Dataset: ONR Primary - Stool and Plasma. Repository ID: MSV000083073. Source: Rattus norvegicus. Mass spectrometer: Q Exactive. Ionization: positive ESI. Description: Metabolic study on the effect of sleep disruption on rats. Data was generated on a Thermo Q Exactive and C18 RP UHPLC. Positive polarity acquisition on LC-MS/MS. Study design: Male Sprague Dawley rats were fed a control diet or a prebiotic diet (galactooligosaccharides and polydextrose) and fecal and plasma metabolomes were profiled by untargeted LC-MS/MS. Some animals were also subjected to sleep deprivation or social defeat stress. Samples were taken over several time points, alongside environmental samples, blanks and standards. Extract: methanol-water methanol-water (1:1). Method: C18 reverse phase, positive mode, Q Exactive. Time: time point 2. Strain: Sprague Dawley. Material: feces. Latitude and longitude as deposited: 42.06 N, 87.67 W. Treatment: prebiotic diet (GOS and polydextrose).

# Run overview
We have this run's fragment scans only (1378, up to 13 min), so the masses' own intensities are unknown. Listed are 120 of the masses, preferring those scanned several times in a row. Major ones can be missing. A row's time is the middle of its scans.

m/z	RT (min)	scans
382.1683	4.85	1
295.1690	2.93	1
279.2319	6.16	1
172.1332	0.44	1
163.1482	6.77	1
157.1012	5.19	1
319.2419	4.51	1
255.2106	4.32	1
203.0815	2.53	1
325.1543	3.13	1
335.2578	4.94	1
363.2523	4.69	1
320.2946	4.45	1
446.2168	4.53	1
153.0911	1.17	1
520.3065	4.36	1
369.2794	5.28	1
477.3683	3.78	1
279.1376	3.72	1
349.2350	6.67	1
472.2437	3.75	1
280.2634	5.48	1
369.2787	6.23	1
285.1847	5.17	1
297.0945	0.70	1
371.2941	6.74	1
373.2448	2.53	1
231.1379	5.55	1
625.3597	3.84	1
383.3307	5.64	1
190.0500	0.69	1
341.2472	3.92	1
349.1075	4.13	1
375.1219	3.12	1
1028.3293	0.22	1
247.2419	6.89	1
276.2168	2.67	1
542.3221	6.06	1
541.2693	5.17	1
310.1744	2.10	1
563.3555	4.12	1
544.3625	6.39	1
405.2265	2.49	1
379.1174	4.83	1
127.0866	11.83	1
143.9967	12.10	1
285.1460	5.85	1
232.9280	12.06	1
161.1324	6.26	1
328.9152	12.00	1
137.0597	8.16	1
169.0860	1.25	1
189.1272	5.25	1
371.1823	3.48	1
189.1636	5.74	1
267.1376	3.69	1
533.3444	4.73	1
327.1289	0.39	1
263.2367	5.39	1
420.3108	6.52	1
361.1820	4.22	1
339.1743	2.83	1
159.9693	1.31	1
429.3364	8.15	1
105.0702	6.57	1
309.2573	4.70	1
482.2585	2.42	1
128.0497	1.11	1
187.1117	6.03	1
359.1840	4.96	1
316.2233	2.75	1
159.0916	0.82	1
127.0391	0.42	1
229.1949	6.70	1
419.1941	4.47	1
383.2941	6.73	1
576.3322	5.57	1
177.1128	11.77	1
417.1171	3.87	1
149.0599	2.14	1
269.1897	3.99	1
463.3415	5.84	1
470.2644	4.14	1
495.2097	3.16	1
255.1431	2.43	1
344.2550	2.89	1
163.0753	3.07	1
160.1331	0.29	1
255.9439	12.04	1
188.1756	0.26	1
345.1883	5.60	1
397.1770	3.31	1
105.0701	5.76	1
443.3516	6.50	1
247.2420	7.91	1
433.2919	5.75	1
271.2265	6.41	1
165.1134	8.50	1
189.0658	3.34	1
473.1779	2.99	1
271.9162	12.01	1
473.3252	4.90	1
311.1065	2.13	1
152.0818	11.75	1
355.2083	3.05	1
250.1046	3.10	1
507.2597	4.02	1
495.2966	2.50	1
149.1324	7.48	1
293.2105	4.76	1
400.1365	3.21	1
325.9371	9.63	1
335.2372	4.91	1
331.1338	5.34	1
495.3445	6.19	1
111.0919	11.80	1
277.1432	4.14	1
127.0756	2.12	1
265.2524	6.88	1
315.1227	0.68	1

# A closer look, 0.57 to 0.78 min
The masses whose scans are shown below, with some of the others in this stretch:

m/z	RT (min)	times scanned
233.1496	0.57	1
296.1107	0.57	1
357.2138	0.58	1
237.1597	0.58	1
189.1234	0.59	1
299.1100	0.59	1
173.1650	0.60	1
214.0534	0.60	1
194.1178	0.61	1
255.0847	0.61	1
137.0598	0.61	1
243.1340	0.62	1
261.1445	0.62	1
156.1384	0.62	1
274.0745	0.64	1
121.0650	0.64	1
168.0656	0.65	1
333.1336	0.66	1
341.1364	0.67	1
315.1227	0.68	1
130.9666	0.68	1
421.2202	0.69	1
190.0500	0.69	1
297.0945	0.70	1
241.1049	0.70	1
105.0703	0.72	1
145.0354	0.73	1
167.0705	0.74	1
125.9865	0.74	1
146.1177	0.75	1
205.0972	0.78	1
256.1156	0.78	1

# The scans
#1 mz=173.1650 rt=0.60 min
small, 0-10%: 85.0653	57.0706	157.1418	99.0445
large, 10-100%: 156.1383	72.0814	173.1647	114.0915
Ion C9H21N2O+, likely [M+H]+ of C9H20N2O; structure open.
Peak formulas, by exact mass: 57.0706 = C4H9+; 72.0814 = C4H10N+; 85.0653 = C5H9O+ loss of C4H12N2; 114.0915 = C6H12NO+ loss of C3H9N; 156.1383 = C9H18NO+ loss of NH3; 173.1647 = C9H21N2O+ (precursor)

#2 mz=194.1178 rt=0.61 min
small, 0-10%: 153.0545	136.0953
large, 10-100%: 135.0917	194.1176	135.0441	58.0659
Best ion formula, uncertain: C11H16NO2+.

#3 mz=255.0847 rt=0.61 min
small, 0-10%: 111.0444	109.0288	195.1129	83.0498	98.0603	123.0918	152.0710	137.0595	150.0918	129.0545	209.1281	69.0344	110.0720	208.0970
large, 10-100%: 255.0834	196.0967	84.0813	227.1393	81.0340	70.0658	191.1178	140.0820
Low-mass fragments fit 152.0710 C8H10NO2+, 150.0918 C9H12NO+, 140.0820 C6H10N3O+, 129.0545 C6H9O3+, 123.0918 C7H11N2+, 111.0444 C6H7O2+, 109.0288 C6H5O2+, 98.0603 C5H8NO+, 84.0813 C5H10N+, 83.0498 C5H7O+, 81.0340 C5H5O+, 70.0658 C4H8N+. No formula scored well. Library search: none.

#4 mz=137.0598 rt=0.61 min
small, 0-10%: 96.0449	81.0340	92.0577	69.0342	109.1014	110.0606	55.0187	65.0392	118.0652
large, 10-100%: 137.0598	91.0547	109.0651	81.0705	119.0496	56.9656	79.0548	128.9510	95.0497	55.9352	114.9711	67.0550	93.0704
Composition C8H9O2+; not identified further.
Peak formulas, by exact mass: 55.0187 = C3H3O+ loss of C5H6O; 65.0392 = C5H5+ loss of C3H4O2; 67.0550 = C5H7+ loss of C3H2O2; 69.0342 = C4H5O+ loss of C4H4O; 79.0548 = C6H7+ loss of C2H2O2; 81.0340 = C5H5O+ loss of C3H4O; 81.0705 = C6H9+ loss of C2O2; 91.0547 = C7H7+ loss of CH2O2; 93.0704 = C7H9+ loss of CO2; 95.0497 = C6H7O+ loss of C2H2O; 109.0651 = C7H9O+ loss of CO; 119.0496 = C8H7O+ loss of H2O; 137.0598 = C8H9O2+ (precursor)

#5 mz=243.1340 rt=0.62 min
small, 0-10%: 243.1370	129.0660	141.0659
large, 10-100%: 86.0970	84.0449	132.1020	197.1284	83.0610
Composition C11H19N2O4+; not identified further.
Peak formulas, by exact mass: 83.0610 = C4H7N2+; 84.0449 = C4H6NO+; 86.0970 = C5H12N+; 129.0660 = C5H9N2O2+; 132.1020 = C6H14NO2+; 141.0659 = C6H9N2O2+; 197.1284 = C10H17N2O2+ loss of CH2O2; 243.1370 = C11H19N2O4+ (precursor)

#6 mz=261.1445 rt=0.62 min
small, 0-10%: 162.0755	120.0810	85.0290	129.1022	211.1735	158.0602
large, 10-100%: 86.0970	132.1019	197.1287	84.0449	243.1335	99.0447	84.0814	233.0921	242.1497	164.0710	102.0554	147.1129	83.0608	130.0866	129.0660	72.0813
Ion C11H21N2O5+, likely [M+H]+ of C11H20N2O5; structure open.
Peak formulas, by exact mass: 72.0813 = C4H10N+; 83.0608 = C4H7N2+; 84.0449 = C4H6NO+; 84.0814 = C5H10N+; 85.0290 = C4H5O2+; 86.0970 = C5H12N+; 99.0447 = C5H7O2+; 102.0554 = C4H8NO2+; 120.0810 = C8H10N+; 129.0660 = C5H9N2O2+; 129.1022 = C6H13N2O+; 130.0866 = C6H12NO2+; 132.1019 = C6H14NO2+; 147.1129 = C6H15N2O2+; 158.0602 = C10H8NO+; 162.0755 = C6H12NO4+ loss of C5H9NO; 164.0710 = C9H10NO2+; 197.1287 = C10H17N2O2+ loss of CH2O2 + H2O; 243.1335 = C11H19N2O4+ loss of H2O
Structure candidates for C11H20N2O5 [M+H]+, most likely first: Glu-Leu, CC(C)CC(NC(=O)C(N)CCC(=O)O)C(=O)O 0.19; glutamylisoleucine, CCC(C)C(NC(=O)C(N)CCC(=O)O)C(=O)O 0.10; other 0.71

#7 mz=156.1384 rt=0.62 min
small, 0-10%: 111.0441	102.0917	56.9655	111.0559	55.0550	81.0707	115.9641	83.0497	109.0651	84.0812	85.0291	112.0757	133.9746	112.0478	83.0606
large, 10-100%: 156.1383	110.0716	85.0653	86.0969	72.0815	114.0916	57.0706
Comes out with scan 1, and together they fit one molecule, C9H20N2O, as [M+H]+ there and [M+H-NH3]+ here. The ion is then C9H18NO+.
Peak formulas, by exact mass: 55.0550 = C4H7+; 57.0706 = C4H9+ loss of C5H9NO; 72.0815 = C4H10N+ loss of C5H8O; 81.0707 = C6H9+ loss of C3H9NO; 83.0497 = C5H7O+ loss of C4H11N; 84.0812 = C5H10N+ loss of C4H8O; 85.0653 = C5H9O+ loss of C4H9N; 86.0969 = C5H12N+ loss of C4H6O; 102.0917 = C5H12NO+ loss of C4H6; 112.0757 = C6H10NO+ loss of C3H8; 114.0916 = C6H12NO+ loss of C3H6; 156.1383 = C9H18NO+ (precursor)

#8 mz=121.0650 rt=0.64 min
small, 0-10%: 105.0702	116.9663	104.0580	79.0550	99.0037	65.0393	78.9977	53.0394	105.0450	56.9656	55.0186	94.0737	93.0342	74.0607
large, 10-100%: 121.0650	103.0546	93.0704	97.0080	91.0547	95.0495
Composition C8H9O+; not identified further.
Peak formulas, by exact mass: 53.0394 = C4H5+ loss of C4H4O; 55.0186 = C3H3O+ loss of C5H6; 65.0393 = C5H5+ loss of C3H4O; 79.0550 = C6H7+ loss of C2H2O; 91.0547 = C7H7+ loss of CH2O; 93.0342 = C6H5O+ loss of C2H4; 93.0704 = C7H9+ loss of CO; 95.0495 = C6H7O+ loss of C2H2; 103.0546 = C8H7+ loss of H2O; 121.0650 = C8H9O+ (precursor)

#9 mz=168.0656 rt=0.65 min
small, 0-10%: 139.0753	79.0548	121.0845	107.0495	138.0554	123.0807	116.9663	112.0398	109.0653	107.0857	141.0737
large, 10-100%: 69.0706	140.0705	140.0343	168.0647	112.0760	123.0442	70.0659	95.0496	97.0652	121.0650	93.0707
Composition C8H10NO3+; not identified further.
Peak formulas, by exact mass: 69.0706 = C5H9+ loss of C3HNO3; 70.0659 = C4H8N+ loss of C4H2O3; 79.0548 = C6H7+ loss of C2H3NO3; 93.0707 = C7H9+ loss of CHNO3; 95.0496 = C6H7O+ loss of C2H3NO2; 97.0652 = C6H9O+ loss of C2HNO2; 107.0495 = C7H7O+ loss of CH3NO2; 109.0653 = C7H9O+ loss of CHNO2; 112.0398 = C5H6NO2+ loss of C3H4O; 112.0760 = C6H10NO+ loss of C2O2; 123.0442 = C7H7O2+ loss of CH3NO; 138.0554 = C7H8NO2+ loss of CH2O; 140.0343 = C6H6NO3+ loss of C2H4; 140.0705 = C7H10NO2+ loss of CO; 168.0647 = C8H10NO3+ (precursor)

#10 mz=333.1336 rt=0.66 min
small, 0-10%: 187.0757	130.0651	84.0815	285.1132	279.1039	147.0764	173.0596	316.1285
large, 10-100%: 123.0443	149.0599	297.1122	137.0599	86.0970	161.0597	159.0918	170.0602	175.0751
Losses from the precursor: 2 H2O to 297.1122. Low-mass fragments fit 159.0918 C10H11N2+, 147.0764 C5H11N2O3+, 130.0651 C9H8N+, 123.0443 C7H7O2+, 86.0970 C5H12N+. No formula scored well. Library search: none.

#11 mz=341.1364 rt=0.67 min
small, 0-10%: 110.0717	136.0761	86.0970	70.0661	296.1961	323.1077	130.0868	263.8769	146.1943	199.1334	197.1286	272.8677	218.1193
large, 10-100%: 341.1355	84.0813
Low-mass fragments fit 136.0761 C8H10NO+, 130.0868 C6H12NO2+, 110.0717 C5H8N3+, 86.0970 C5H12N+, 84.0813 C5H10N+. No formula scored well. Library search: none.

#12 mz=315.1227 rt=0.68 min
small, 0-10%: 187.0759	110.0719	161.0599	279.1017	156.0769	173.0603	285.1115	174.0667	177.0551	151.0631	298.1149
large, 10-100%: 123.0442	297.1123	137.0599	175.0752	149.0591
Ion C18H19O5+, likely [M+H]+ of C18H18O5; structure open.
Peak formulas, by exact mass: 123.0442 = C7H7O2+; 137.0599 = C8H9O2+; 149.0591 = C9H9O2+; 161.0599 = C10H9O2+; 173.0603 = C11H9O2+; 175.0752 = C11H11O2+; 177.0551 = C10H9O3+; 187.0759 = C12H11O2+; 279.1017 = C18H15O3+ loss of 2 H2O; 285.1115 = C17H17O4+ loss of CH2O; 297.1123 = C18H17O4+ loss of H2O

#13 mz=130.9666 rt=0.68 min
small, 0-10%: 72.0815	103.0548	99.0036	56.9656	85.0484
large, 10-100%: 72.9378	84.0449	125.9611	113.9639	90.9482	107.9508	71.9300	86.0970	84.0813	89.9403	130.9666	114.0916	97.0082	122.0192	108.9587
Likely inorganic or metal-containing ion.

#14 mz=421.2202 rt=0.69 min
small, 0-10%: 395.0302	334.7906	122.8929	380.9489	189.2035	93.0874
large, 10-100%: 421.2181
Best ion formula, uncertain: C21H34NaO7+. A better scan would help confirm this.

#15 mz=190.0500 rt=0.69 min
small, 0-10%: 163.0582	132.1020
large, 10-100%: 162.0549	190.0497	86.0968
Ion C10H8NO3+, likely [M+H]+ of C10H7NO3; structure open. A better scan would help confirm this.
Peak formulas, by exact mass: 162.0549 = C9H8NO2+ loss of CO; 190.0497 = C10H8NO3+ (precursor)

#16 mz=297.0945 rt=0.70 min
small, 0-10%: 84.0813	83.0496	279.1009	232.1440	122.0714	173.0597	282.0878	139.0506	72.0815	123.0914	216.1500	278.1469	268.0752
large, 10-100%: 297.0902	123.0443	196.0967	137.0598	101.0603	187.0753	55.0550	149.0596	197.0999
Low-mass fragments fit 139.0506 C6H7N2O2+, 123.0914 C7H11N2+, 123.0443 C7H7O2+, 122.0714 C6H8N3+, 101.0603 C5H9O2+, 84.0813 C5H10N+, 83.0496 C5H7O+, 72.0815 C4H10N+. No formula scored well. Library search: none.

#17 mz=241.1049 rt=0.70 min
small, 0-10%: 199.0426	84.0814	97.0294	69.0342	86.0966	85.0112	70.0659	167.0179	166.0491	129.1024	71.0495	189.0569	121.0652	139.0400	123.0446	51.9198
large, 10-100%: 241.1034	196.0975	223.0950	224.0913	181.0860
Losses from the precursor: H2O to 223.0950. Low-mass fragments fit 129.1024 C6H13N2O+, 86.0966 C5H12N+, 84.0814 C5H10N+, 71.0495 C4H7O+. No formula scored well. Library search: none.

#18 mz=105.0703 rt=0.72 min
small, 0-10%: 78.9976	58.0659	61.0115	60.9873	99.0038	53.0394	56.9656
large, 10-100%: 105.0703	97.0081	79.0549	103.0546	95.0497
Composition C8H9+; not identified further.

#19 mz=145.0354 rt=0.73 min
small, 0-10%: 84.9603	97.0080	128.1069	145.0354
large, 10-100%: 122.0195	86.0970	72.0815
No formula scored well. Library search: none.

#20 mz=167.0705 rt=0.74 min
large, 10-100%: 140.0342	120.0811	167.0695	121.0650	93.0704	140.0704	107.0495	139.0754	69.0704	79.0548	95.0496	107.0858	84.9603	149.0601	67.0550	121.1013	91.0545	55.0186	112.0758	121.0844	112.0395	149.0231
Losses from the precursor: CO to 139.0754, CH2O2 to 121.0650, C2H4O2 to 107.0495, C2H2O3 to 93.0704. Low-mass fragments fit 121.0650 C8H9O+, 112.0395 C5H6NO2+, 107.0858 C8H11+, 107.0495 C7H7O+, 95.0496 C6H7O+, 93.0704 C7H9+, 91.0545 C7H7+, 79.0548 C6H7+, 69.0704 C5H9+. No formula scored well. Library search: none.

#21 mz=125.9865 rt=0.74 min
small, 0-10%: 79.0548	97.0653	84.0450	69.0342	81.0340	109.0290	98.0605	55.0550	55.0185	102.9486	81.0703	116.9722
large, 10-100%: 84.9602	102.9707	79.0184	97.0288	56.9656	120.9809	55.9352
Likely inorganic or metal-containing ion. A better scan would help confirm this.

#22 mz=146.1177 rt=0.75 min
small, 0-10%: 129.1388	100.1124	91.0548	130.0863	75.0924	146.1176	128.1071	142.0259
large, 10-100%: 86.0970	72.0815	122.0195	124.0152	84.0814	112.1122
Composition C7H16NO2+; not identified further.
Peak formulas, by exact mass: 72.0815 = C4H10N+ loss of C3H6O2; 84.0814 = C5H10N+ loss of C2H6O2; 86.0970 = C5H12N+ loss of C2H4O2; 100.1124 = C6H14N+ loss of CH2O2; 128.1071 = C7H14NO+ loss of H2O; 130.0863 = C6H12NO2+ loss of CH4; 146.1176 = C7H16NO2+ (precursor)

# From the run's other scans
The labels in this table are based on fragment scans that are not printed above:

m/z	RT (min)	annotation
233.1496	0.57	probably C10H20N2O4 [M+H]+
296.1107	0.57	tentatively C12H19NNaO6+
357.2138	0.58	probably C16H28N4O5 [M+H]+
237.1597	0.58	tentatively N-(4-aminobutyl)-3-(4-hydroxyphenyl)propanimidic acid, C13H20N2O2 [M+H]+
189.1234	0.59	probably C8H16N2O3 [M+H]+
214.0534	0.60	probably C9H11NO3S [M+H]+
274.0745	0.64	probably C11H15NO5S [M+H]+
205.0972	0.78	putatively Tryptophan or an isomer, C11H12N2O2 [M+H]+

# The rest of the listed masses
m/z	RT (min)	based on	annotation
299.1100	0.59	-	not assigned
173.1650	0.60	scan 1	probably C9H20N2O [M+H]+
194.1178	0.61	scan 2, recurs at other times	tentatively C11H16NO2+ (perhaps background, or a peak's tail)
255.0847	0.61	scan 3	not assigned
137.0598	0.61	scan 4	C8H9O2+
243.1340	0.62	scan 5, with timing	probably [M+H-H2O]+ of the molecule that gives 261.1445 (C11H20N2O5)
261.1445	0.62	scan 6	probably C11H20N2O5 [M+H]+
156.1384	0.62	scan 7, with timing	probably [M+H-NH3]+ of the molecule that gives 173.1650 (C9H20N2O)
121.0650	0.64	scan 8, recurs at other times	C8H9O+ (perhaps background, or a peak's tail)
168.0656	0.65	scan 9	C8H10NO3+
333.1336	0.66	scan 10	not assigned
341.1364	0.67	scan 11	not assigned
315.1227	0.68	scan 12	probably C18H18O5 [M+H]+
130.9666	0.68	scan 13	probably an inorganic or metal-containing ion
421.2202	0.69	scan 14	tentatively C21H34NaO7+
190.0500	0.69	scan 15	probably C10H7NO3 [M+H]+
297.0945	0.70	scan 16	not assigned
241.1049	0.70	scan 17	not assigned
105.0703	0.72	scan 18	probably C8H9+
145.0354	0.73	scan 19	not assigned
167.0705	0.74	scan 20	not assigned
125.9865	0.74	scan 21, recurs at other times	probably an inorganic or metal-containing ion (perhaps background, or a peak's tail)
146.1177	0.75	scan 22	C7H16NO2+
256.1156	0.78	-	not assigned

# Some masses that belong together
- At 0.60 min, 2 masses probably come from one molecule, C9H20N2O: 173.1650 [M+H]+ and 156.1384 [M+H-NH3]+.
- At 0.62 min, 2 masses probably come from one molecule, C11H20N2O5: 261.1445 [M+H]+ and 243.1340 [M+H-H2O]+.